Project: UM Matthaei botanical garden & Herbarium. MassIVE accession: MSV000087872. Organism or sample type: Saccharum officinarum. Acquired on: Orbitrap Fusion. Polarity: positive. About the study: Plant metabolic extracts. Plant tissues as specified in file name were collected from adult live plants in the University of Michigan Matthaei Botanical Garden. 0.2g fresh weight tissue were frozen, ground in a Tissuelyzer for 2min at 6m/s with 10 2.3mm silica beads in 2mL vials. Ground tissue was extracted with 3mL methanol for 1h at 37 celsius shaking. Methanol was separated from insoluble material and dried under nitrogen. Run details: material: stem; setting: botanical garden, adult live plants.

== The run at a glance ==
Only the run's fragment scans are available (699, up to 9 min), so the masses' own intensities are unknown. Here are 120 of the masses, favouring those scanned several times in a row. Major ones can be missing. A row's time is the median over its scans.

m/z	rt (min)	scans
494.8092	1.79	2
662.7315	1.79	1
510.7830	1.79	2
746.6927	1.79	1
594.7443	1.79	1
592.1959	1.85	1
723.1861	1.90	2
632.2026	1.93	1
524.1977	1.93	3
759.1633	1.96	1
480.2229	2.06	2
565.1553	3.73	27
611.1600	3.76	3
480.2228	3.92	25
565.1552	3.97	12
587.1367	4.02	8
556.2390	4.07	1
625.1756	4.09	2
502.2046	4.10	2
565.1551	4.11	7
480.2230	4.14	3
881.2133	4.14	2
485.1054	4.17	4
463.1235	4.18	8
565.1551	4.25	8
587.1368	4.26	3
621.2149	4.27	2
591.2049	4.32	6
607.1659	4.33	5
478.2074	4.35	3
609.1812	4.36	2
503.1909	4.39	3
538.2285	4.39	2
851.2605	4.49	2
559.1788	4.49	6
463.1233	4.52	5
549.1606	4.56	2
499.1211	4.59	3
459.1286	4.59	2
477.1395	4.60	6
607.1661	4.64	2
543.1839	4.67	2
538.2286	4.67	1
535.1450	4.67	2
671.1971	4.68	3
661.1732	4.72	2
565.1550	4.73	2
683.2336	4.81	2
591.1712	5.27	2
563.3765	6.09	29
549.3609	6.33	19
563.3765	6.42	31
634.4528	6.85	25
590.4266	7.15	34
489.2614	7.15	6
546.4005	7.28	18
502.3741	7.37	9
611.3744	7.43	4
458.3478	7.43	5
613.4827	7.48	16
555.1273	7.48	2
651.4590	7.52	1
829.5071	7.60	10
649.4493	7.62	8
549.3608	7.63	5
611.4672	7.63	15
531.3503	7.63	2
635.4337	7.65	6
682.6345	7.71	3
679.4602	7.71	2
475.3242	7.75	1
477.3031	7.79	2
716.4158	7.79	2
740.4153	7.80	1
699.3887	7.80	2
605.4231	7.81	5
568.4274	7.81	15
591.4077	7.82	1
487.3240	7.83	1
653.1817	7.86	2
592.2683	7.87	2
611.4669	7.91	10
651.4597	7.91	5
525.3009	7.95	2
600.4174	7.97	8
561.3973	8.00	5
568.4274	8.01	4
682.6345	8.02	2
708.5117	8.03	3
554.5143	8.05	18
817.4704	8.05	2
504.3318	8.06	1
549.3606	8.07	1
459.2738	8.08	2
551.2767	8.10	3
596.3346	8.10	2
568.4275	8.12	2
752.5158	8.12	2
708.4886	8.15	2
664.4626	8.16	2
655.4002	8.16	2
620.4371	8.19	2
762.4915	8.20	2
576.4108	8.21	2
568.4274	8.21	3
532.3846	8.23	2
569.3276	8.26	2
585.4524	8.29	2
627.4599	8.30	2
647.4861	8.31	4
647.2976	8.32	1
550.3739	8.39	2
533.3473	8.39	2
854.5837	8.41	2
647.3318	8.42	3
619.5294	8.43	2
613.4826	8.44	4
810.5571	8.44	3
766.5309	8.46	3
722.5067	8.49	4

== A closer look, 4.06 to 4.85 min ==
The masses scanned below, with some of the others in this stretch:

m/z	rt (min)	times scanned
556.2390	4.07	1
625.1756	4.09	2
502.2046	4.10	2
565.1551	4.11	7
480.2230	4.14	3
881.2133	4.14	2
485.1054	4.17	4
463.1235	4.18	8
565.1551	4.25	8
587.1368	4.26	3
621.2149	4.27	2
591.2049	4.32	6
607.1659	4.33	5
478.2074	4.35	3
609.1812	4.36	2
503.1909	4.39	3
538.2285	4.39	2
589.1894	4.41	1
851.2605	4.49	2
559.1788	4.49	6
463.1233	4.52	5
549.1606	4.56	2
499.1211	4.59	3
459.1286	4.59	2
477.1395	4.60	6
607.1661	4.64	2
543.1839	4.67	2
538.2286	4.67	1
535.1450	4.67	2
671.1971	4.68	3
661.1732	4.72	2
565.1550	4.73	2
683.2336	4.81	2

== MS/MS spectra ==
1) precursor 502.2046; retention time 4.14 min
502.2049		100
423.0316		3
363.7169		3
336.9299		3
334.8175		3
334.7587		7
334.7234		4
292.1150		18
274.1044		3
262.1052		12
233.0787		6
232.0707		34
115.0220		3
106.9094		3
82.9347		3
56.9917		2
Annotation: Composition C24H33NNaO9+; not identified further. Another ion of the same compound would help confirm this.
Peak formulas, by exact mass: 502.2049: C24H33NNaO9+ (precursor) | 292.1150: C13H19NNaO5+ | 274.1044: C13H17NNaO4+ | 262.1052: C12H17NNaO4+ | 233.0787: C11H14NaO4+ | 232.0707: C11H13NaO4+•

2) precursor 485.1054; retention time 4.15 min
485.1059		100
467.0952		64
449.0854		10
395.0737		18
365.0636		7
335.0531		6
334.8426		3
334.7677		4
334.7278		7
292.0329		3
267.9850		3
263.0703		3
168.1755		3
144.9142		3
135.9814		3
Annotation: Likely Isoscoparin, COc1cc(-c2cc(=O)c3c(O)c(C4OC(CO)C(O)C(O)C4O)c(O)cc3o2)ccc1O or a close isomer (C22H22O11, [M+Na]+).
Candidates for C22H22O11 [M+Na]+, with the chance of each: Isoscoparin, COc1cc(-c2cc(=O)c3c(O)c(C4OC(CO)C(O)C(O)C4O)c(O)cc3o2)ccc1O 0.09 | Swertiajaponin, COc1cc2oc(-c3ccc(O)c(O)c3)cc(=O)c2c(O)c1C1OC(CO)C(O)C(O)C1O 0.04 | not listed 0.87
Peak formulas, by exact mass: 485.1059: C22H22NaO11+ (precursor) | 467.0952: C22H20NaO10+ (H2O lost) | 395.0737: C19H16NaO8+ (C3H6O3 lost) | 365.0636: C18H14NaO7+ | 335.0531: C17H12NaO6+ | 263.0703: C17H11O3+

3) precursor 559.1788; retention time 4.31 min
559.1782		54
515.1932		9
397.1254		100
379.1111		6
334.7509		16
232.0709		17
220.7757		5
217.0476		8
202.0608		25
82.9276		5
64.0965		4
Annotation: Ion C26H32NaO12+, likely [M+Na]+ of C26H32O12; structure open.
Candidates for C26H32O12 [M+Na]+, with the chance of each: COc1cc(C=CCO)ccc1OC(CO)C(=O)c1ccc(OC2OC(CO)C(O)C(O)C2O)c(OC)c1 (in silico) 0.11 | not listed 0.89
Peak formulas, by exact mass: 559.1782: C26H32NaO12+ (precursor) | 397.1254: C20H22NaO7+ | 232.0709: C11H13NaO4+• | 217.0476: C10H10NaO4+ | 202.0608: C10H11NaO3+•

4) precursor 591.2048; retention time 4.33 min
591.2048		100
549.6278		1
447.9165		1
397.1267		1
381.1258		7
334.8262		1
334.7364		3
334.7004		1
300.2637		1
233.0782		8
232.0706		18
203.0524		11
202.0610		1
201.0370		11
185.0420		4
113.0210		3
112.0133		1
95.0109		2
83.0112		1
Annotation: Ion C27H36NaO13+, likely [M+Na]+ of C27H36O13; structure open.
Candidates for C27H36O13 [M+Na]+, with the chance of each: Guaiacylglycerol beta-sinapyl ether 7-O-glucoside, COc1cc(C(OC2OC(CO)C(O)C(O)C2O)C(CO)Oc2c(OC)cc(C=CCO)cc2OC)ccc1O 0.46 | COc1cc(C=CCO)ccc1OC(CO)C(OC1OC(CO)C(O)C(O)C1O)c1cc(OC)c(O)c(OC)c1 0.13 | Citrusin B, COc1cc(C(O)C(CO)Oc2c(OC)cc(C=CCO)cc2OC)ccc1OC1OC(CO)C(O)C(O)C1O 0.06 | not listed 0.35
Peak formulas, by exact mass: 591.2048: C27H36NaO13+ (precursor) | 397.1267: C20H22NaO7+ | 233.0782: C11H14NaO4+ | 232.0706: C11H13NaO4+• | 203.0524: C6H12NaO6+ | 201.0370: C6H10NaO6+ | 185.0420: C6H10NaO5+ | 113.0210: C3H6NaO3+ | 95.0109: C3H4NaO2+ | 83.0112: C2H4NaO2+

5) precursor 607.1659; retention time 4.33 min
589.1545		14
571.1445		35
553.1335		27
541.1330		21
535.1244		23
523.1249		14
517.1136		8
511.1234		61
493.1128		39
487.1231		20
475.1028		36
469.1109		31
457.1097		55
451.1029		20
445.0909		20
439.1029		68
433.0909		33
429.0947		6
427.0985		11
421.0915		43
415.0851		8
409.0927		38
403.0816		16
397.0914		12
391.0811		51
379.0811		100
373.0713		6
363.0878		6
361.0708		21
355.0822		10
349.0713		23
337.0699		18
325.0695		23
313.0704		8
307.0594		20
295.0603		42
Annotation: Ion C28H31O15+, likely [M+H]+ of C28H30O15; structure open.
Peak formulas, by exact mass: 589.1545: C28H29O14+ (H2O lost) | 571.1445: C28H27O13+ (2 H2O lost) | 553.1335: C28H25O12+ (3 H2O lost) | 541.1330: C27H25O12+ | 535.1244: C28H23O11+ | 523.1249: C27H23O11+ | 517.1136: C28H21O10+ | 511.1234: C26H23O11+ | 493.1128: C26H21O10+ | 487.1231: C24H23O11+ | 475.1028: C26H19O9+ | 469.1109: C24H21O10+ | 445.0909: C25H17O8+ | 439.1029: C23H19O9+ | 409.0927: C22H17O8+ | 397.0914: C21H17O8+ | 379.0811: C21H15O7+ | 363.0878: C21H15O6+ | 355.0822: C19H15O7+ | 349.0713: C20H13O6+ | 337.0699: C19H13O6+ | 325.0695: C18H13O6+ | 313.0704: C17H13O6+ | 307.0594: C18H11O5+ | 295.0603: C17H11O5+

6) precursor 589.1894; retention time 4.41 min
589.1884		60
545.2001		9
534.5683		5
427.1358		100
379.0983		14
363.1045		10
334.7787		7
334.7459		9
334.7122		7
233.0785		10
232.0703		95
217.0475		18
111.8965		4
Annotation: Ion C27H34NaO13+, likely [M+Na]+ of C27H34O13; structure open. Likely class: Organooxygen compounds.
Candidates for C27H34O13 [M+Na]+, with the chance of each: COc1cc(C(=O)C(CO)Oc2c(OC)cc(C=CCO)cc2OC)ccc1OC1OC(CO)C(O)C(O)C1O (in silico) 0.16 | not listed 0.84
Peak formulas, by exact mass: 589.1884: C27H34NaO13+ (precursor) | 545.2001: C26H34NaO11+ (CO2 lost) | 427.1358: C21H24NaO8+ | 363.1045: C16H20NaO8+ | 233.0785: C11H14NaO4+ | 232.0703: C11H13NaO4+• | 217.0475: C10H10NaO4+

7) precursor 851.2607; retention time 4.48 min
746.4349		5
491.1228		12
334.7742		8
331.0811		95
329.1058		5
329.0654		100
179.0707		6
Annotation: Ion C39H47O21+, likely [M+H]+ of C39H46O21; structure open. Likely class: Flavonoids.
Peak formulas, by exact mass: 491.1228: C16H27O17+ | 331.0811: C17H15O7+ | 329.0654: C17H13O7+ | 179.0707: C10H11O3+

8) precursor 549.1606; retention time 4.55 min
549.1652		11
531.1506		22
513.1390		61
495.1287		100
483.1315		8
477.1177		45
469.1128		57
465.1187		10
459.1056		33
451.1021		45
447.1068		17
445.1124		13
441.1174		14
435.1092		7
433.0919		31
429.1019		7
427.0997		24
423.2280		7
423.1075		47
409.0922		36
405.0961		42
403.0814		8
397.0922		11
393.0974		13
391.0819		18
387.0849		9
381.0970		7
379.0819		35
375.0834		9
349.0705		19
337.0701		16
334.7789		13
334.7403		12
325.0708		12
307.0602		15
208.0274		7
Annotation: Ion C26H29O13+, likely [M+H]+ of C26H28O13; structure open. Likely class: Flavonoids.
Candidates for C26H28O13 [M+H]+, with the chance of each: CC1OC(c2c(O)c(C3OCC(O)C(O)C3O)c3oc(-c4ccc(O)cc4)cc(=O)c3c2O)C(O)C(O)C1O (in silico) 0.08 | CC1OC(c2c(O)c(C3OCC(O)C(O)C3O)c(O)c3c(=O)cc(-c4ccc(O)cc4)oc23)C(O)C(O)C1O (in silico) 0.04 | not listed 0.88
Peak formulas, by exact mass: 549.1652: C26H29O13+ (precursor) | 531.1506: C26H27O12+ (H2O lost) | 513.1390: C26H25O11+ (2 H2O lost) | 495.1287: C26H23O10+ (3 H2O lost) | 483.1315: C25H23O10+ | 477.1177: C26H21O9+ | 469.1128: C24H21O10+ | 465.1187: C25H21O9+ | 459.1056: C26H19O8+ | 451.1021: C24H19O9+ | 447.1068: C25H19O8+ | 445.1124: C22H21O10+ | 441.1174: C23H21O9+ | 435.1092: C24H19O8+ | 433.0919: C24H17O8+ | 423.1075: C23H19O8+ | 405.0961: C23H17O7+ | 403.0814: C23H15O7+ | 397.0922: C21H17O8+ | 387.0849: C23H15O6+ | 381.0970: C21H17O7+ | 337.0701: C19H13O6+ | 325.0708: C18H13O6+ | 307.0602: C18H11O5+

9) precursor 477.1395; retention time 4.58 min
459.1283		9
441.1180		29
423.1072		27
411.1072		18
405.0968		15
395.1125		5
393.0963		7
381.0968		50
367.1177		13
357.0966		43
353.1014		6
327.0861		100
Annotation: Ion C23H25O11+, likely [M+H]+ of C23H24O11; structure open. Likely class: Flavonoids.
Peak formulas, by exact mass: 459.1283: C23H23O10+ (H2O lost) | 441.1180: C23H21O9+ (2 H2O lost) | 423.1072: C23H19O8+ (3 H2O lost) | 411.1072: C22H19O8+ | 405.0968: C23H17O7+ | 395.1125: C22H19O7+ | 393.0963: C22H17O7+ | 381.0968: C21H17O7+ | 367.1177: C21H19O6+ | 357.0966: C19H17O7+ | 353.1014: C20H17O6+ | 327.0861: C18H15O6+

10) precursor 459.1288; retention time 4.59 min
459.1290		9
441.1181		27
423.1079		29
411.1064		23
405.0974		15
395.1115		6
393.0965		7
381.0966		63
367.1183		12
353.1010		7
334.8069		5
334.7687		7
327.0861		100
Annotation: Elutes with scan 9, and together they fit one molecule, C23H24O11, as [M+H]+ there and [M+H-H2O]+ here. That would make the ion C23H23O10+.
Peak formulas, by exact mass: 459.1290: C23H23O10+ (precursor) | 441.1181: C23H21O9+ (H2O lost) | 423.1079: C23H19O8+ (2 H2O lost) | 411.1064: C22H19O8+ (CH4O2 lost) | 405.0974: C23H17O7+ (3 H2O lost) | 395.1115: C22H19O7+ (CH2O2 + H2O lost) | 393.0965: C22H17O7+ | 381.0966: C21H17O7+ (C2H6O3 lost) | 367.1183: C21H19O6+ (C2H4O4 lost) | 353.1010: C20H17O6+ | 327.0861: C18H15O6+

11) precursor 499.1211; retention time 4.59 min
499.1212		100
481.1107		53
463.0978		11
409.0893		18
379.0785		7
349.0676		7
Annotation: Comes out with scan 9, and together they fit one molecule, C23H24O11, as [M+H]+ there and [M+Na]+ here. So this ion is probably C23H24NaO11+.
Peak formulas, by exact mass: 499.1212: C23H24NaO11+ (precursor) | 481.1107: C23H22NaO10+ (H2O lost) | 409.0893: C20H18NaO8+ (C3H6O3 lost) | 379.0785: C19H16NaO7+ | 349.0676: C18H14NaO6+

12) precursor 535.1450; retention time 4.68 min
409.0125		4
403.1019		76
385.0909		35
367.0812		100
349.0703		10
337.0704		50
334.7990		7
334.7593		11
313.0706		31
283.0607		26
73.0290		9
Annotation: Ion C25H27O13+, likely [M+H]+ of C25H26O13; structure open. Likely class: Flavonoids.
Peak formulas, by exact mass: 403.1019: C20H19O9+ | 385.0909: C20H17O8+ | 367.0812: C20H15O7+ | 337.0704: C19H13O6+ | 313.0706: C17H13O6+ | 283.0607: C16H11O5+ | 73.0290: C3H5O2+

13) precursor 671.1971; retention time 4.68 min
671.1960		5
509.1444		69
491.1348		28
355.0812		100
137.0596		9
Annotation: Composition C33H35O15+; not identified further.
Peak formulas, by exact mass: 671.1960: C33H35O15+ (precursor) | 509.1444: C27H25O10+ | 491.1348: C27H23O9+ | 355.0812: C19H15O7+ | 137.0596: C8H9O2+

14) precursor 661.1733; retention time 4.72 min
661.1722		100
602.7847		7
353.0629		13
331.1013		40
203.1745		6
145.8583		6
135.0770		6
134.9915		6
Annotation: Composition C29H34NaO16+; not identified further.
Candidates for C29H34O16 [M+Na]+, with the chance of each: Ombuoside, COc1cc(O)c2c(=O)c(OC3OC(COC4OC(C)C(O)C(O)C4O)C(O)C(O)C3O)c(-c3ccc(OC)c(O)c3)oc2c1 0.17 | Rhamnazin 3-rutinoside, COc1cc(O)c2c(=O)c(OC3OC(COC4OC(C)C(O)C(O)C4O)C(O)C(O)C3O)c(-c3ccc(O)c(OC)c3)oc2c1 0.09 | Demethoxycentaureidin 7-O-rutinoside, COc1cc(-c2cc(=O)c3c(O)c(OC)c(OC4OC(COC5OC(C)C(O)C(O)C5O)C(O)C(O)C4O)cc3o2)ccc1O 0.08 | COc1cc(-c2cc(=O)c3c(O)cc(OC4OC(CO)C(OC5OC(C)C(O)C(O)C5O)C(O)C4O)cc3o2)cc(OC)c1O 0.07 | COc1ccc(-c2oc3cc(OC4OC(COC5OC(C)C(O)C(O)C5O)C(O)C(O)C4O)cc(O)c3c(=O)c2OC)cc1O 0.07 | not listed 0.52
Peak formulas, by exact mass: 661.1722: C29H34NaO16+ (precursor) | 353.0629: C17H14NaO7+

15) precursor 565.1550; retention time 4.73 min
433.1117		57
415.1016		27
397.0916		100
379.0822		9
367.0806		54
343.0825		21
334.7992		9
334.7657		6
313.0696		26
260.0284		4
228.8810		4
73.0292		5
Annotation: Ion C26H29O14+, likely [M+H]+ of C26H28O14; structure open.
Candidates for C26H28O14 [M+H]+, with the chance of each: O=c1cc(-c2ccc(O)cc2)oc2c(C3OC(CO)C(O)C(O)C3OC3OCC(O)C(O)C3O)c(O)cc(O)c12 0.34 | Isovitexin 2''-O-arabinoside, O=c1cc(-c2ccc(O)cc2)oc2cc(O)c(C3OC(CO)C(O)C(O)C3OC3OCC(O)C(O)C3O)c(O)c12 0.13 | not listed 0.53
Peak formulas, by exact mass: 433.1117: C21H21O10+ | 415.1016: C21H19O9+ | 397.0916: C21H17O8+ | 367.0806: C20H15O7+ | 343.0825: C18H15O7+ | 313.0696: C17H13O6+ | 73.0292: C3H5O2+

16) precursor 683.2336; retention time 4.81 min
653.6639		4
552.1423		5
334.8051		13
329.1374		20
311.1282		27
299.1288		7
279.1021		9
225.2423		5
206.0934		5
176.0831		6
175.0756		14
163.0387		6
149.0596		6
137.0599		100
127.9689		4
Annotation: Ranked ion formulas (unconfirmed): C35H39O14+, score 0.72. Top candidate: [M+H]+ of C35H38O14. Under C35H39O14+: assigned product ions: 329.1374 C19H21O5+, 311.1282 C19H19O4+, 299.1288 C18H19O4+, 279.1021 C18H15O3+, 175.0756 C11H11O2+, 163.0387 C9H7O3+, 149.0596 C9H9O2+, 137.0599 C8H9O2+.

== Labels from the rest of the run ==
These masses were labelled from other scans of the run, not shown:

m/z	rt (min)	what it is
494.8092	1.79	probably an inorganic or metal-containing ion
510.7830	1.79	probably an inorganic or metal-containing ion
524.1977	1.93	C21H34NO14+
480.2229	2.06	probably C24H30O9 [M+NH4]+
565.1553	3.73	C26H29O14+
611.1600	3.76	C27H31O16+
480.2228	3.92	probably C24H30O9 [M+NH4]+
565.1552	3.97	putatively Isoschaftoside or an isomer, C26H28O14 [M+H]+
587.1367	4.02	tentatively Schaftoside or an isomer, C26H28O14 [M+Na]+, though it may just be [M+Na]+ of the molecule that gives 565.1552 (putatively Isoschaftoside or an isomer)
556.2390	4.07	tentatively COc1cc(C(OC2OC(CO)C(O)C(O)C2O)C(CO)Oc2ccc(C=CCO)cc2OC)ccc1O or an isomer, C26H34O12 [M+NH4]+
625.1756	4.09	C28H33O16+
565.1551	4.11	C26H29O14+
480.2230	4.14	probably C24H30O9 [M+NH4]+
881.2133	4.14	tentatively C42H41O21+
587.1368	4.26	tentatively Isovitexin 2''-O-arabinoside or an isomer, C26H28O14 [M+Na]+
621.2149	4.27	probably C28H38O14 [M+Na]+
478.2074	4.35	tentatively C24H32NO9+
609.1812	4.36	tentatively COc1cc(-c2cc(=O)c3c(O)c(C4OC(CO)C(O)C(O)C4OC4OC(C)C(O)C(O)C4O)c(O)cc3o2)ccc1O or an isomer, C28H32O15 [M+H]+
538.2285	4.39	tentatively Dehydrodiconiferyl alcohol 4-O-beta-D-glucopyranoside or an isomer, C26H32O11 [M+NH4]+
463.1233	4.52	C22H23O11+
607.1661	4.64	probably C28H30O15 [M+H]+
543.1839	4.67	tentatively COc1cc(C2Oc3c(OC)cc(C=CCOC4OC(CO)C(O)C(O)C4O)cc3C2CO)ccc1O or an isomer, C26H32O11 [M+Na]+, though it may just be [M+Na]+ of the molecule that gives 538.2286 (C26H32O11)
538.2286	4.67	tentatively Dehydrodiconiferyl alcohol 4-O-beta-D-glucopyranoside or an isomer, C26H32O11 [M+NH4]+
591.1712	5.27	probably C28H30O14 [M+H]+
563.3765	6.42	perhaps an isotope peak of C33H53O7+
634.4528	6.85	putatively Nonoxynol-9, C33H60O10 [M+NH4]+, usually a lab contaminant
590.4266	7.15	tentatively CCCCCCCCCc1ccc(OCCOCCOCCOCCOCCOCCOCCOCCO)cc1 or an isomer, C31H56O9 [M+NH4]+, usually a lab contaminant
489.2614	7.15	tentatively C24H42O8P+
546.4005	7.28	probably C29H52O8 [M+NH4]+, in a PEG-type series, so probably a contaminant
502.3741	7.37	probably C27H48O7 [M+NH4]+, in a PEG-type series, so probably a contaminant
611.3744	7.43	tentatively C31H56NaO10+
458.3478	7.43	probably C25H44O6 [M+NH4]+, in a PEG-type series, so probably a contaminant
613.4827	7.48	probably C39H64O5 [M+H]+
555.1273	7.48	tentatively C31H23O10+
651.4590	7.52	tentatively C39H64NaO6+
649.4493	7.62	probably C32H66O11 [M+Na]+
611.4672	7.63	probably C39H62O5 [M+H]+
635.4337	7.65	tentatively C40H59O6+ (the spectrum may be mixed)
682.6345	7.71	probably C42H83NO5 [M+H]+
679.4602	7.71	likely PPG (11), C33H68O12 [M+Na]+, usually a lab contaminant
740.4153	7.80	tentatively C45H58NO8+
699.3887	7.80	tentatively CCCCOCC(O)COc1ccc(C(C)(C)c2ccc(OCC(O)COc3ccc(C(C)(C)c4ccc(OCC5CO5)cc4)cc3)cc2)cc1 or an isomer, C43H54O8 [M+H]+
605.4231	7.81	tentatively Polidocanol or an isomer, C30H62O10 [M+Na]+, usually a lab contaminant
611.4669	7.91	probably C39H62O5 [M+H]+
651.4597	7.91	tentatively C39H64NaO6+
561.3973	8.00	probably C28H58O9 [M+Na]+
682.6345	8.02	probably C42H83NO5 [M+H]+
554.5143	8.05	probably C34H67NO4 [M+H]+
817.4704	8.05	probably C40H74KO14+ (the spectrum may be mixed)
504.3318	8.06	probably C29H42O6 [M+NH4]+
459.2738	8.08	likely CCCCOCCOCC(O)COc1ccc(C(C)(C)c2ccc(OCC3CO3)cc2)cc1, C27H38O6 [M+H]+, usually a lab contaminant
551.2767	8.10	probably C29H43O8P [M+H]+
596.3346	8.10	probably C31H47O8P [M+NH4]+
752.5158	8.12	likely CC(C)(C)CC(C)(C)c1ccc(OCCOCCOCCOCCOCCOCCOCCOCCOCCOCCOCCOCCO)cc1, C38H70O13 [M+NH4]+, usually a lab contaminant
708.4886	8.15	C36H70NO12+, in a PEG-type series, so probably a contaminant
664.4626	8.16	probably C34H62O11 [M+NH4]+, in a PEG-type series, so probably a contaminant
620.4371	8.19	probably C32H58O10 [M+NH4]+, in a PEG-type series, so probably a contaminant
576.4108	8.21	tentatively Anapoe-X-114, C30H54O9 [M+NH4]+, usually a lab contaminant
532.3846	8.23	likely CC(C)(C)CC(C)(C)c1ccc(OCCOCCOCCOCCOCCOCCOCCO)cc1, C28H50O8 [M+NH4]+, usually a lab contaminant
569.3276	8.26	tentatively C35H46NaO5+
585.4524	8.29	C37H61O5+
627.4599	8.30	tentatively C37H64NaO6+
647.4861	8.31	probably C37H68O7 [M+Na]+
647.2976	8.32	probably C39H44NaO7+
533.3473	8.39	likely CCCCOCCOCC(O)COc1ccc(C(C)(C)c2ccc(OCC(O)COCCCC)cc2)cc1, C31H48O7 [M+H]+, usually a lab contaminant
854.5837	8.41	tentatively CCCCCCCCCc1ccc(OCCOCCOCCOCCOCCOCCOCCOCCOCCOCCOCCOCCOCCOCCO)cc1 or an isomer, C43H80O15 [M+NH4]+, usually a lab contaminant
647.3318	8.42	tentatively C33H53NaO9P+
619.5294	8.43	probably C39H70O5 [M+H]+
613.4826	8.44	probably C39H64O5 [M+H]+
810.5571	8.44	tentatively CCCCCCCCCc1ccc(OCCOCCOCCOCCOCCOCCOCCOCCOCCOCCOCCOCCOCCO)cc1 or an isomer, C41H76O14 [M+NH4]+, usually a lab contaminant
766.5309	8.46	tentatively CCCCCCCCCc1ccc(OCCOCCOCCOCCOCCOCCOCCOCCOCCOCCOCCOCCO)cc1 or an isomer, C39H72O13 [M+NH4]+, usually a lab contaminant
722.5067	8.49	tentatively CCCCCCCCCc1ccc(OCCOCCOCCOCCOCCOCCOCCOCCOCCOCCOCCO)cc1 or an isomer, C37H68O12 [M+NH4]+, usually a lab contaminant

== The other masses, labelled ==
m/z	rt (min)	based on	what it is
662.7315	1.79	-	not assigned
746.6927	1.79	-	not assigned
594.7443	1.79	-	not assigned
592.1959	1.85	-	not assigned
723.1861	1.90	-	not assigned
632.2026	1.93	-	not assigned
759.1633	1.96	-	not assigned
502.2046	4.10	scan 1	probably C24H33NNaO9+
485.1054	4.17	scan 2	likely Isoscoparin or an isomer, C22H22O11 [M+Na]+
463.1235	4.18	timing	probably [M+H]+ of the molecule that gives 485.1054 (likely Isoscoparin or an isomer)
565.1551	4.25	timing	probably [M+H]+ of the molecule that gives 587.1368 (tentatively Isovitexin 2''-O-arabinoside or an isomer)
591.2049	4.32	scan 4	probably C27H36O13 [M+Na]+
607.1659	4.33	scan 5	probably C28H30O15 [M+H]+
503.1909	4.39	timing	probably [M+H-H2O]+ of the molecule that gives 538.2285 (C26H32O11)
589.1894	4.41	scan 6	probably C27H34O13 [M+Na]+
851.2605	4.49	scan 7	probably C39H46O21 [M+H]+
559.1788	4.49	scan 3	probably C26H32O12 [M+Na]+
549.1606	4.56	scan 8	probably C26H28O13 [M+H]+
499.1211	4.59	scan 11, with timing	probably [M+Na]+ of the molecule that gives 477.1395 (C23H24O11)
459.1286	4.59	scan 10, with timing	probably [M+H-H2O]+ of the molecule that gives 477.1395 (C23H24O11)
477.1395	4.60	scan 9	probably C23H24O11 [M+H]+
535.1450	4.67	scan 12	probably C25H26O13 [M+H]+
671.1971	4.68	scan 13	C33H35O15+
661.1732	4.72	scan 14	C29H34NaO16+
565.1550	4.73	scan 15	probably C26H28O14 [M+H]+
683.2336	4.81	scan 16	not assigned
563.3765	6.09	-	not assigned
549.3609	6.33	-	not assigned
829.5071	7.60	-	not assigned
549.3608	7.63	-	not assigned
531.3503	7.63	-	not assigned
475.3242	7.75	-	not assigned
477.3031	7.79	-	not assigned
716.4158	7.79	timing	probably [M+NH4]+ of the molecule that gives 699.3887 (C43H54O8)
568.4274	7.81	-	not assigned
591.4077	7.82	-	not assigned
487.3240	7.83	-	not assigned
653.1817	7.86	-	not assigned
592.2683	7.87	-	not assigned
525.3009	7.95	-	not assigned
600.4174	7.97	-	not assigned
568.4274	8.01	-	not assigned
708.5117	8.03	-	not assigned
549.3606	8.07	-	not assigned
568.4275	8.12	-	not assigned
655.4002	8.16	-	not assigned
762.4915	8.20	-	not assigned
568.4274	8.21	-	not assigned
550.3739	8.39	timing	probably [M+NH4]+ of the molecule that gives 533.3473 (C31H48O7), usually a lab contaminant

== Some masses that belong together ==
- At 4.17 min, 2 masses probably come from one molecule, likely Isoscoparin or an isomer (C22H22O11): 485.1054 [M+Na]+ and 463.1235 [M+H]+.
- At 4.26 min, 2 masses probably come from one molecule, tentatively Isovitexin 2''-O-arabinoside or an isomer (C26H28O14): 587.1368 [M+Na]+ and 565.1551 [M+H]+.
- At 4.39 min, 2 masses probably come from one molecule, tentatively Dehydrodiconiferyl alcohol 4-O-beta-D-glucopyranoside or an isomer (C26H32O11): 538.2285 [M+NH4]+ and 503.1909 [M+H-H2O]+.
- At 4.60 min, 3 masses probably come from one molecule, C23H24O11: 477.1395 [M+H]+, 499.1211 [M+Na]+ and 459.1286 [M+H-H2O]+.
- At 7.80 min, 2 masses probably come from one molecule, tentatively CCCCOCC(O)COc1ccc(C(C)(C)c2ccc(OCC(O)COc3ccc(C(C)(C)c4ccc(OCC5CO5)cc4)cc3)cc2)cc1 or an isomer (C43H54O8): 699.3887 [M+H]+ and 716.4158 [M+NH4]+.
- At 8.39 min, 2 masses probably come from one molecule, likely CCCCOCCOCC(O)COc1ccc(C(C)(C)c2ccc(OCC(O)COCCCC)cc2)cc1 (C31H48O7), usually a lab contaminant: 533.3473 [M+H]+ and 550.3739 [M+NH4]+.